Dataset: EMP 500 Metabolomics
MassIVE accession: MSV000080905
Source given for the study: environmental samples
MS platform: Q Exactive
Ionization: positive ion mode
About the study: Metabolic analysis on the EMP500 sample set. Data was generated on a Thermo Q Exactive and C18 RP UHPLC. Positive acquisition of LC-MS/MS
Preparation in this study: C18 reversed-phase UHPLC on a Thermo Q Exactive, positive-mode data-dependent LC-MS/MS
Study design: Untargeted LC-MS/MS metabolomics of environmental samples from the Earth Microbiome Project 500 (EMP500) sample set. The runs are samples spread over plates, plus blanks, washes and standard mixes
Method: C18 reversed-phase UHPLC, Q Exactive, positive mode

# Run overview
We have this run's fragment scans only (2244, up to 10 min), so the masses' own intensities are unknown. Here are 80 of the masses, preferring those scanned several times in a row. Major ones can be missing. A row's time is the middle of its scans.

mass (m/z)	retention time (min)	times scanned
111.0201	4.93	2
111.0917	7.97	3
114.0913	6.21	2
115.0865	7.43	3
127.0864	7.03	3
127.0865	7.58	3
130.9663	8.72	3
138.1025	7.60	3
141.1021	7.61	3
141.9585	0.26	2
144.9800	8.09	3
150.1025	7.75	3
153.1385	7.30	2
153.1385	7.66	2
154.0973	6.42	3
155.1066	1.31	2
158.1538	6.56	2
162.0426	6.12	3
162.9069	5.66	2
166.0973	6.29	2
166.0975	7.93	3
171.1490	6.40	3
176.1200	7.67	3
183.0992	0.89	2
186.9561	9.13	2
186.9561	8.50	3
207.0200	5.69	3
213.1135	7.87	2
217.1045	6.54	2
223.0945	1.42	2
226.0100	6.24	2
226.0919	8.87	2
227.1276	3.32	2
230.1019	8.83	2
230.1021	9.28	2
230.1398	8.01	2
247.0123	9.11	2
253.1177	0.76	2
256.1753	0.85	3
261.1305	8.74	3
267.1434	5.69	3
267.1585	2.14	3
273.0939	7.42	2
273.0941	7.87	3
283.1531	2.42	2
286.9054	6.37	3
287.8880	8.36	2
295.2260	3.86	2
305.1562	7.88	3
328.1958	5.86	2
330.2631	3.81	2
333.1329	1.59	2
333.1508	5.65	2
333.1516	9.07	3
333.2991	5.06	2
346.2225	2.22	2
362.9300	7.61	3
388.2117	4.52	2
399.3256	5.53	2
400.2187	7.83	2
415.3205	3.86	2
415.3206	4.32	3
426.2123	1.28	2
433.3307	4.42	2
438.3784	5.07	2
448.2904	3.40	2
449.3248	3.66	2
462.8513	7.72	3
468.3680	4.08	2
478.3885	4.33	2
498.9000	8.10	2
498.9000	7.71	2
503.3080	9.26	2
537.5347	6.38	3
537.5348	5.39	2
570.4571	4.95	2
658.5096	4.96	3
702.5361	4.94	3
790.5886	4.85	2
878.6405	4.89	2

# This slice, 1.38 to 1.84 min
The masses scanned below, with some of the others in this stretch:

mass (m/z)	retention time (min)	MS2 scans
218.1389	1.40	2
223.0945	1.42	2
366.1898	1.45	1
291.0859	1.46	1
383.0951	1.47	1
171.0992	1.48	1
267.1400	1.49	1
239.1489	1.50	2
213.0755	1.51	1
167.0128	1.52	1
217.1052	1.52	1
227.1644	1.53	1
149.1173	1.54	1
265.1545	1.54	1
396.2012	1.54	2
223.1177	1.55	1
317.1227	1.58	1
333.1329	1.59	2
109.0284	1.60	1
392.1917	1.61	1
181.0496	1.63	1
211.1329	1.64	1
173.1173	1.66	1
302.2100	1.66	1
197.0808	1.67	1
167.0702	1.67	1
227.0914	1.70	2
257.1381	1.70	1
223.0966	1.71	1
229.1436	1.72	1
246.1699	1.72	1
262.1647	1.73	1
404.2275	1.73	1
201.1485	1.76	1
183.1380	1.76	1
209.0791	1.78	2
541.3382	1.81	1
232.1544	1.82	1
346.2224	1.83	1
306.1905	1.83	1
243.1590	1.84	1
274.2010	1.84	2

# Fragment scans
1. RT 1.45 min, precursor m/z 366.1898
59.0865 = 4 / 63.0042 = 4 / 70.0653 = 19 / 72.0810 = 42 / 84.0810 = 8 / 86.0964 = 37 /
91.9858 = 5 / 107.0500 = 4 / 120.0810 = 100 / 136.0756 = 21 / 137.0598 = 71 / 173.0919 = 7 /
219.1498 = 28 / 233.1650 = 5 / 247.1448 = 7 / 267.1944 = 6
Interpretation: Fragments with one fitting formula: 173.0919 C7H13N2O3+, 120.0810 C8H10N+, 86.0964 C5H12N+, 84.0810 C5H10N+, 72.0810 C4H10N+, 70.0653 C4H8N+. Possible markers: 120.0810 (phenylalanine immonium), 86.0964 (leucine or isoleucine immonium), 70.0653 (proline immonium).

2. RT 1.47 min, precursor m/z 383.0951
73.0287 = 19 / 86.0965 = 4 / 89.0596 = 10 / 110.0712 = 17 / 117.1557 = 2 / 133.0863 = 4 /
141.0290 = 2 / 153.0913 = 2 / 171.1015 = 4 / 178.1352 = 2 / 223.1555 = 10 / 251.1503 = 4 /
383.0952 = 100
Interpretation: Fragments with one fitting formula: 141.0290 C5H5N2O3+, 133.0863 C6H13O3+, 110.0712 C5H8N3+, 89.0596 C4H9O2+, 86.0965 C5H12N+, 73.0287 C3H5O2+. Possible markers: 133.0863 (polyethylene glycol unit), 110.0712 (histidine immonium), 89.0596 (polyethylene glycol unit). Formula candidates: C14H19N6O3S2+ 0.40.

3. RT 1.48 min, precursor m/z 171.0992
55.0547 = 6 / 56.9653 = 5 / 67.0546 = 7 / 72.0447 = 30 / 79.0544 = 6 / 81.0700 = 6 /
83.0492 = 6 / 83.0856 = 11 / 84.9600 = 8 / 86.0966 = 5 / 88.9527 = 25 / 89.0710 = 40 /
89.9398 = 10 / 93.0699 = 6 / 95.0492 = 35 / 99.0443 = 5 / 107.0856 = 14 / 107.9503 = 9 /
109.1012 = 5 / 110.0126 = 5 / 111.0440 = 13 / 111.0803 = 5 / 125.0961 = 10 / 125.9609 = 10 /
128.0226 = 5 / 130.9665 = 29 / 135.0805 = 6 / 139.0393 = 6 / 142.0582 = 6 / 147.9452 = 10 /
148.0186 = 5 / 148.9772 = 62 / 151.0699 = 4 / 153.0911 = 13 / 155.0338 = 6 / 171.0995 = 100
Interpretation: Ion formula C7H16NaO3+; adduct and structure open. Another ion of the same compound would help confirm this.

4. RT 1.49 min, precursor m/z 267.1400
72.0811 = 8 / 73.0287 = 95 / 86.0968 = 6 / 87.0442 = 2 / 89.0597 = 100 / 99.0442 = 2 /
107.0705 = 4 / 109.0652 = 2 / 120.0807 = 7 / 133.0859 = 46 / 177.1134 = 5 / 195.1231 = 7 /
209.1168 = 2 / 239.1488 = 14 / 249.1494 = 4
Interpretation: Fragments with one fitting formula: 89.0597 C4H9O2+, 73.0287 C3H5O2+. Possible markers: 89.0597 (polyethylene glycol unit).

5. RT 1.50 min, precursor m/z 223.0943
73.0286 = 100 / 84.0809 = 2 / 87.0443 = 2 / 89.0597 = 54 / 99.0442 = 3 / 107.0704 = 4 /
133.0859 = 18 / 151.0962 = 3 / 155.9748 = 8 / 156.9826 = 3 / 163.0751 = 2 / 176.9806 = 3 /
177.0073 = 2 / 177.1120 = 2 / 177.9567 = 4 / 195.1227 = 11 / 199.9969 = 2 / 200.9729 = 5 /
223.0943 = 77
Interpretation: Tentative composition C10H16NaO4+. Another ion of the same compound would help confirm this. Confidence 0.86.
Assigned peaks: 73.0286 C3H5O2+; 89.0597 C4H9O2+; 107.0704 C4H11O3+; 133.0859 C6H13O3+ (loss of C4H3NaO); 223.0943 C10H16NaO4+ (precursor)

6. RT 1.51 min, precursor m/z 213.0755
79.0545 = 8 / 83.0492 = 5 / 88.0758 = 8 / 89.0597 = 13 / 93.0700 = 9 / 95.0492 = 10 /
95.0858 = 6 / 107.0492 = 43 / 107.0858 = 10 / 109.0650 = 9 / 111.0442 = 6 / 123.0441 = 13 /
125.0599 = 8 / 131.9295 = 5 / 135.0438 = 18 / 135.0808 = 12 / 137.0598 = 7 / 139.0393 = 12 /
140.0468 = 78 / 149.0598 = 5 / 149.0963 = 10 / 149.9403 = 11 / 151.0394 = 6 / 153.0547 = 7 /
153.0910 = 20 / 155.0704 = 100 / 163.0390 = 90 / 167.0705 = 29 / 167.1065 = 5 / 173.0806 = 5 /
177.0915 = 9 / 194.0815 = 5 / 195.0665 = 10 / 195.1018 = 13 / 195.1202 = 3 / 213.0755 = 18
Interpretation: Tentatively Danielone, COc1cc(C(=O)CO)cc(OC)c1O (C10H12O5, [M+H]+). Confidence 0.65.
Assigned peaks: 79.0545 C6H7+; 83.0492 C5H7O+; 89.0597 C4H9O2+; 93.0700 C7H9+; 95.0492 C6H7O+; 95.0858 C7H11+; 107.0492 C7H7O+; 107.0858 C8H11+; 109.0650 C7H9O+; 111.0442 C6H7O2+; 123.0441 C7H7O2+ (loss of C3H6O3); 125.0599 C7H9O2+ (loss of C3H4O3); 135.0438 C8H7O2+ (loss of C2H6O3); 135.0808 C9H11O+ (loss of CH2O4); 137.0598 C8H9O2+ (loss of C2H4O3); 139.0393 C7H7O3+ (loss of C3H6O2); 140.0468 C7H8O3+•; 149.0598 C9H9O2+ (loss of CH2O2 + H2O); 151.0394 C8H7O3+ (loss of C2H6O2); 153.0547 C8H9O3+ (loss of C2H4O2); 155.0704 C8H11O3+ (loss of C2H2O2); 163.0390 C9H7O3+; 167.0705 C9H11O3+ (loss of CH2O2); 213.0755 C10H13O5+ (precursor)
Ranked candidates for C10H12O5 [M+H]+: Danielone, COc1cc(C(=O)CO)cc(OC)c1O 65%; not listed 35%

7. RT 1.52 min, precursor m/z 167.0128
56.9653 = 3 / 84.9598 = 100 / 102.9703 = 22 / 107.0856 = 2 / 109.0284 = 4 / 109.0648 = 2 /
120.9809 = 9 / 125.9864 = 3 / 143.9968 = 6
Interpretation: Likely inorganic or metal-containing ion. Confidence 0.80.

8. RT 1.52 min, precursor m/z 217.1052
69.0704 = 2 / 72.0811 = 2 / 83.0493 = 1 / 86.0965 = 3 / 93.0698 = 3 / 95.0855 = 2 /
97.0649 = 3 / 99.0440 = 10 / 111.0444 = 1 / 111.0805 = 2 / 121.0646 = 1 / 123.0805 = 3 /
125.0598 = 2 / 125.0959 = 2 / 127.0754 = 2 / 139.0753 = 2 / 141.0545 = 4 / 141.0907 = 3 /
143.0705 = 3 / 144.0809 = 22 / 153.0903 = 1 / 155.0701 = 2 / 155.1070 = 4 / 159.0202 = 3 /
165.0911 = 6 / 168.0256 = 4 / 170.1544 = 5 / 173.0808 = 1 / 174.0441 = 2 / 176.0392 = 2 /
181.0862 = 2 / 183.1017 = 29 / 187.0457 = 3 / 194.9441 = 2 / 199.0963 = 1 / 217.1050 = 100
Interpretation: Tentative composition C9H14N4NaO+. A better scan would help confirm this.

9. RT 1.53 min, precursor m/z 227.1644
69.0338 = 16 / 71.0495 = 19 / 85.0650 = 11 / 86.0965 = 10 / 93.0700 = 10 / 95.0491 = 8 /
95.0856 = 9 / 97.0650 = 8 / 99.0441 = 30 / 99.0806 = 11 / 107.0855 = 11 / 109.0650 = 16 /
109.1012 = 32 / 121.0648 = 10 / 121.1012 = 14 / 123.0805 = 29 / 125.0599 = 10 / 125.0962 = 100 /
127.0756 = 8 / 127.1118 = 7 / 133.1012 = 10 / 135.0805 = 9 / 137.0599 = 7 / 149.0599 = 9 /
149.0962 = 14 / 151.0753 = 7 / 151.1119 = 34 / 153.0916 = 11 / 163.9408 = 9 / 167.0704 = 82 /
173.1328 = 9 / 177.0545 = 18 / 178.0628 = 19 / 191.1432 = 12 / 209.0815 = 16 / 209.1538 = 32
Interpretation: Neutral losses: H2O to 209.1538, 2 H2O to 191.1432. Fragments with one fitting formula: 153.0916 C9H13O2+, 151.1119 C10H15O+, 127.1118 C8H15O+, 127.0756 C7H11O2+, 125.0962 C8H13O+, 125.0599 C7H9O2+, 123.0805 C8H11O+, 121.1012 C9H13+, 109.1012 C8H13+, 109.0650 C7H9O+, 107.0855 C8H11+, 99.0806 C6H11O+, 99.0441 C5H7O2+, 97.0650 C6H9O+, 95.0856 C7H11+, 93.0700 C7H9+, 85.0650 C5H9O+, 71.0495 C4H7O+, 69.0338 C4H5O+.

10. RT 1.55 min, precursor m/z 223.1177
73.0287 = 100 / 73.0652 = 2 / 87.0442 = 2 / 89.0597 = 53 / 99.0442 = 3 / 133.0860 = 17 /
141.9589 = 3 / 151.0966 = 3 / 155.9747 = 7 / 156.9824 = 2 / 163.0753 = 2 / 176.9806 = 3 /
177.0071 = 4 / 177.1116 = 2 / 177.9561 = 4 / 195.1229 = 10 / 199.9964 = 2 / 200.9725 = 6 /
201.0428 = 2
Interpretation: Tentatively 2-[2-[2-(2-hydroxyethoxy)ethoxy]ethoxy]ethyl formate, O=COCCOCCOCCOCCO or a related isomer (C9H18O6, [M+H]+). Confidence 0.52.
Assigned peaks: 73.0287 C3H5O2+; 89.0597 C4H9O2+; 133.0860 C6H13O3+ (loss of C3H6O3); 195.1229 C8H19O5+ (loss of CO)
Ranked candidates for C9H18O6 [M+H]+: 2-[2-[2-(2-hydroxyethoxy)ethoxy]ethoxy]ethyl formate, O=COCCOCCOCCOCCO 44%; not listed 56%

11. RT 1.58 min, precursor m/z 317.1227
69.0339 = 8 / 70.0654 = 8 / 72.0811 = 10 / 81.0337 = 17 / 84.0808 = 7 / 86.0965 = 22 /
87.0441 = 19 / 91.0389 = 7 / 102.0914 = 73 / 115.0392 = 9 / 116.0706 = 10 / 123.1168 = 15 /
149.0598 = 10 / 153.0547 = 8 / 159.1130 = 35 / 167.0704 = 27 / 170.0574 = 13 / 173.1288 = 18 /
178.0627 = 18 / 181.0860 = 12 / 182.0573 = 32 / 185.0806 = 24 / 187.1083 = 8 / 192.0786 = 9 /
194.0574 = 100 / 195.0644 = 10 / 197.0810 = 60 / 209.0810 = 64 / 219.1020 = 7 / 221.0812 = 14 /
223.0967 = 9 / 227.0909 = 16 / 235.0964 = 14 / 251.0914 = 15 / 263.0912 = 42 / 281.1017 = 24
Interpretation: Neutral losses: 2 H2O to 281.1017, 3 H2O to 263.0912, C5H8O4 to 185.0806. Fragments with one fitting formula: 159.1130 C7H15N2O2+, 153.0547 C8H9O3+, 123.1168 C9H15+, 116.0706 C5H10NO2+, 115.0392 C5H7O3+, 102.0914 C5H12NO+, 91.0389 C3H7O3+, 87.0441 C4H7O2+, 86.0965 C5H12N+, 84.0808 C5H10N+, 81.0337 C5H5O+, 72.0811 C4H10N+, 70.0654 C4H8N+, 69.0339 C4H5O+. Possible markers: 86.0965 (leucine or isoleucine immonium).

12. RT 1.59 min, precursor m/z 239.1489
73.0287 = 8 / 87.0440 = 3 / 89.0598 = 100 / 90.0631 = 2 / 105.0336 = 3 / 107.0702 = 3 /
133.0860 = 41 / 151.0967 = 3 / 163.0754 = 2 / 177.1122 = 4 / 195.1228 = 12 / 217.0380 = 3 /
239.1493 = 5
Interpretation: [M+H]+ of C10H22O6, probably pentaethylene glycol, OCCOCCOCCOCCOCCO. Confidence 0.87. Likely class: Organooxygen compounds.
Assigned peaks: 73.0287 C3H5O2+; 89.0598 C4H9O2+; 133.0860 C6H13O3+; 177.1122 C8H17O4+ (loss of C2H6O2); 195.1228 C8H19O5+ (loss of C2H4O); 239.1493 C10H23O6+ (precursor)
Ranked candidates for C10H22O6 [M+H]+: pentaethylene glycol, OCCOCCOCCOCCOCCO 87%; not listed 13%

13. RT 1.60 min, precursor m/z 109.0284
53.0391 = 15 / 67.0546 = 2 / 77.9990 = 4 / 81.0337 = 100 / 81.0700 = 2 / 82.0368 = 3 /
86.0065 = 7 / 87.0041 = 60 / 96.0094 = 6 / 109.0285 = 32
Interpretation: Ion formula C6H5O2+; adduct and structure open. Confidence 0.96.
Assigned peaks: 53.0391 C4H5+ (loss of C2O2); 81.0337 C5H5O+ (loss of CO); 109.0285 C6H5O2+ (precursor)

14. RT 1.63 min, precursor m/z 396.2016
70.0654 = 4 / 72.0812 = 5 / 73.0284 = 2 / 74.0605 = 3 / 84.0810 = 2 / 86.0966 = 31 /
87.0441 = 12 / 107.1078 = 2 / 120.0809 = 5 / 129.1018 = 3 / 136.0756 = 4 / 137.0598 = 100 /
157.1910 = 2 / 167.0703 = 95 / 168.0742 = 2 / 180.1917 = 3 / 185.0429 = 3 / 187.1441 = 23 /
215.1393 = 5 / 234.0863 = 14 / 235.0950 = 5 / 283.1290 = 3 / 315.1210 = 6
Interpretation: Ion formula C20H30NO7+; adduct and structure open. Confidence 0.97.
Assigned peaks: 87.0441 C4H7O2+; 137.0598 C8H9O2+; 167.0703 C9H11O3+

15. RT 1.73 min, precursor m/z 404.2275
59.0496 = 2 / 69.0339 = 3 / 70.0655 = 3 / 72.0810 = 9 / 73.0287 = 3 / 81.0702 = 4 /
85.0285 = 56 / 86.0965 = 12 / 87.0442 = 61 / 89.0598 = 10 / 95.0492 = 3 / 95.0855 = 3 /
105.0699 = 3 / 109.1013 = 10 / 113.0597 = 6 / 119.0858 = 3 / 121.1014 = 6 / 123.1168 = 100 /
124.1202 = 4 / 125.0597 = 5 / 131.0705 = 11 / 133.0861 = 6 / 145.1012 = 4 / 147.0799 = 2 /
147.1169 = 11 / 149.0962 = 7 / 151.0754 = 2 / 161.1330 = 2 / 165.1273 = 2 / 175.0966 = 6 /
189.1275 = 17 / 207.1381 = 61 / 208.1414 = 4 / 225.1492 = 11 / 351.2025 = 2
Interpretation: C19H34NO8+; most likely C19H30O8 as [M+NH4]+. No structure assigned. Confidence 0.96. Likely class: Prenol lipids.
Assigned peaks: 81.0702 C6H9+; 85.0285 C4H5O2+; 87.0442 C4H7O2+; 89.0598 C4H9O2+; 109.1013 C8H13+; 113.0597 C6H9O2+; 121.1014 C9H13+; 123.1168 C9H15+; 125.0597 C7H9O2+; 131.0705 C6H11O3+; 133.0861 C6H13O3+; 147.1169 C11H15+; 149.0962 C10H13O+; 175.0966 C8H15O4+; 189.1275 C13H17O+; 207.1381 C13H19O2+; 225.1492 C13H21O3+
Ranked candidates for C19H30O8 [M+NH4]+: CC(=O)C=C(O)C1=C(C)CC(OC2OC(CO)C(O)C(O)C2O)CC1(C)C 23%; CC(=O)C=CC12OC1(C)CC(OC1OC(CO)C(O)C(O)C1O)CC2(C)C 8%; Sonchuionoside C, CC(=O)C=CC1=C(C)C(O)C(OC2OC(CO)C(O)C(O)C2O)CC1(C)C 6%; Citroside A, CC(=O)C=C=C1C(C)(C)CC(O)CC1(C)OC1OC(CO)C(O)C(O)C1O 4%; not listed 59%

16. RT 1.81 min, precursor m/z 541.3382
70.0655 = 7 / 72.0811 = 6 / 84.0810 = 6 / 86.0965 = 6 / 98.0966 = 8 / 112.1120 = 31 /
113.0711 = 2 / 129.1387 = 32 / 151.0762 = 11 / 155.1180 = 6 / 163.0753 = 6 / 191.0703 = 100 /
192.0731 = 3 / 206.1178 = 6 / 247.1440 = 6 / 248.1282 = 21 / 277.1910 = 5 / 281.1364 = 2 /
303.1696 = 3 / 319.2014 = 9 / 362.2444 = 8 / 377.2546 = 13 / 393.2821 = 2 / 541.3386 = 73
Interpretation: C30H45N4O5+; most likely C30H44N4O5 as [M+H]+. No structure assigned. Confidence 0.90.
Assigned peaks: 70.0655 C4H8N+; 72.0811 C4H10N+; 84.0810 C5H10N+; 86.0965 C5H12N+; 98.0966 C6H12N+; 112.1120 C7H14N+; 129.1387 C7H17N2+; 151.0762 C9H11O2+; 155.1180 C8H15N2O+; 163.0753 C10H11O2+; 191.0703 C11H11O3+; 206.1178 C12H16NO2+; 247.1440 C14H19N2O2+; 248.1282 C14H18NO3+; 277.1910 C16H25N2O2+; 319.2014 C18H27N2O3+; 362.2444 C20H32N3O3+; 377.2546 C20H33N4O3+; 541.3386 C30H45N4O5+ (precursor)

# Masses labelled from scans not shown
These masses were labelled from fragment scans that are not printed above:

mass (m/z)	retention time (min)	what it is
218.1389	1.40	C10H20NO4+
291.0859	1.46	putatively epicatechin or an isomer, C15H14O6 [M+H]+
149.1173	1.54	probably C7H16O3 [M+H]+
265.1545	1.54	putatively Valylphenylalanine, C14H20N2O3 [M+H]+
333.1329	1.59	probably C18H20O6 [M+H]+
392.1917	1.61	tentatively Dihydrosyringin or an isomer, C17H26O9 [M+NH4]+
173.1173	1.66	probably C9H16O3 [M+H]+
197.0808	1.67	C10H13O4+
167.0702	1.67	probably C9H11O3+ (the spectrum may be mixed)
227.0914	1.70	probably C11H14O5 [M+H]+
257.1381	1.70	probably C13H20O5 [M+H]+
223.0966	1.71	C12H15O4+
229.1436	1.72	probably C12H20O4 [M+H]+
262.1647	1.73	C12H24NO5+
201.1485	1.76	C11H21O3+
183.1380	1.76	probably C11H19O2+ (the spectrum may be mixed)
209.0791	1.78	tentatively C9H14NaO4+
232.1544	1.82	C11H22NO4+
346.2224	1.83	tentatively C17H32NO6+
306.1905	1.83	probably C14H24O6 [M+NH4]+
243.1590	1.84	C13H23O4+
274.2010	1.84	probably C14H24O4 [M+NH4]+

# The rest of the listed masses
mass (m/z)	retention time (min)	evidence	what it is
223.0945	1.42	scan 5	tentatively C10H16NaO4+
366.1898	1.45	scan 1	unknown
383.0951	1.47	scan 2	unknown
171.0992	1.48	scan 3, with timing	probably [M+Na]+ of the molecule that gives 149.1173 (C7H16O3)
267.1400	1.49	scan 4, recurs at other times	unknown (perhaps background, or a peak's tail)
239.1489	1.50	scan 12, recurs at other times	likely pentaethylene glycol, C10H22O6 [M+H]+, usually a lab contaminant (perhaps background, or a peak's tail)
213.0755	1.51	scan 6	tentatively Danielone, C10H12O5 [M+H]+
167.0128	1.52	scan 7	probably an inorganic or metal-containing ion
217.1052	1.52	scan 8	tentatively C9H14N4NaO+
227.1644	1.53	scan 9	unknown
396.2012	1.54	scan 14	C20H30NO7+
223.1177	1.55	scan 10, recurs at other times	tentatively 2-[2-[2-(2-hydroxyethoxy)ethoxy]ethoxy]ethyl formate or an isomer, C9H18O6 [M+H]+, usually a lab contaminant (perhaps background, or a peak's tail)
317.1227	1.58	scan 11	unknown
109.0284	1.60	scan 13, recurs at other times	C6H5O2+ (perhaps background, or a peak's tail)
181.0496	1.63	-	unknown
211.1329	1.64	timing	probably [M+H-H2O]+ of the molecule that gives 229.1436 (C12H20O4)
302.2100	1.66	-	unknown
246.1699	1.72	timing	probably [M+NH4]+ of the molecule that gives 229.1436 (C12H20O4)
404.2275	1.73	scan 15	probably C19H30O8 [M+NH4]+
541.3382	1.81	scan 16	probably C30H44N4O5 [M+H]+

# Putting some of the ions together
- At 1.54 min, 2 masses probably come from one molecule, C7H16O3: 149.1173 [M+H]+ and 171.0992 [M+Na]+.
- At 1.72 min, 3 masses probably come from one molecule, C12H20O4: 229.1436 [M+H]+, 246.1699 [M+NH4]+ and 211.1329 [M+H-H2O]+.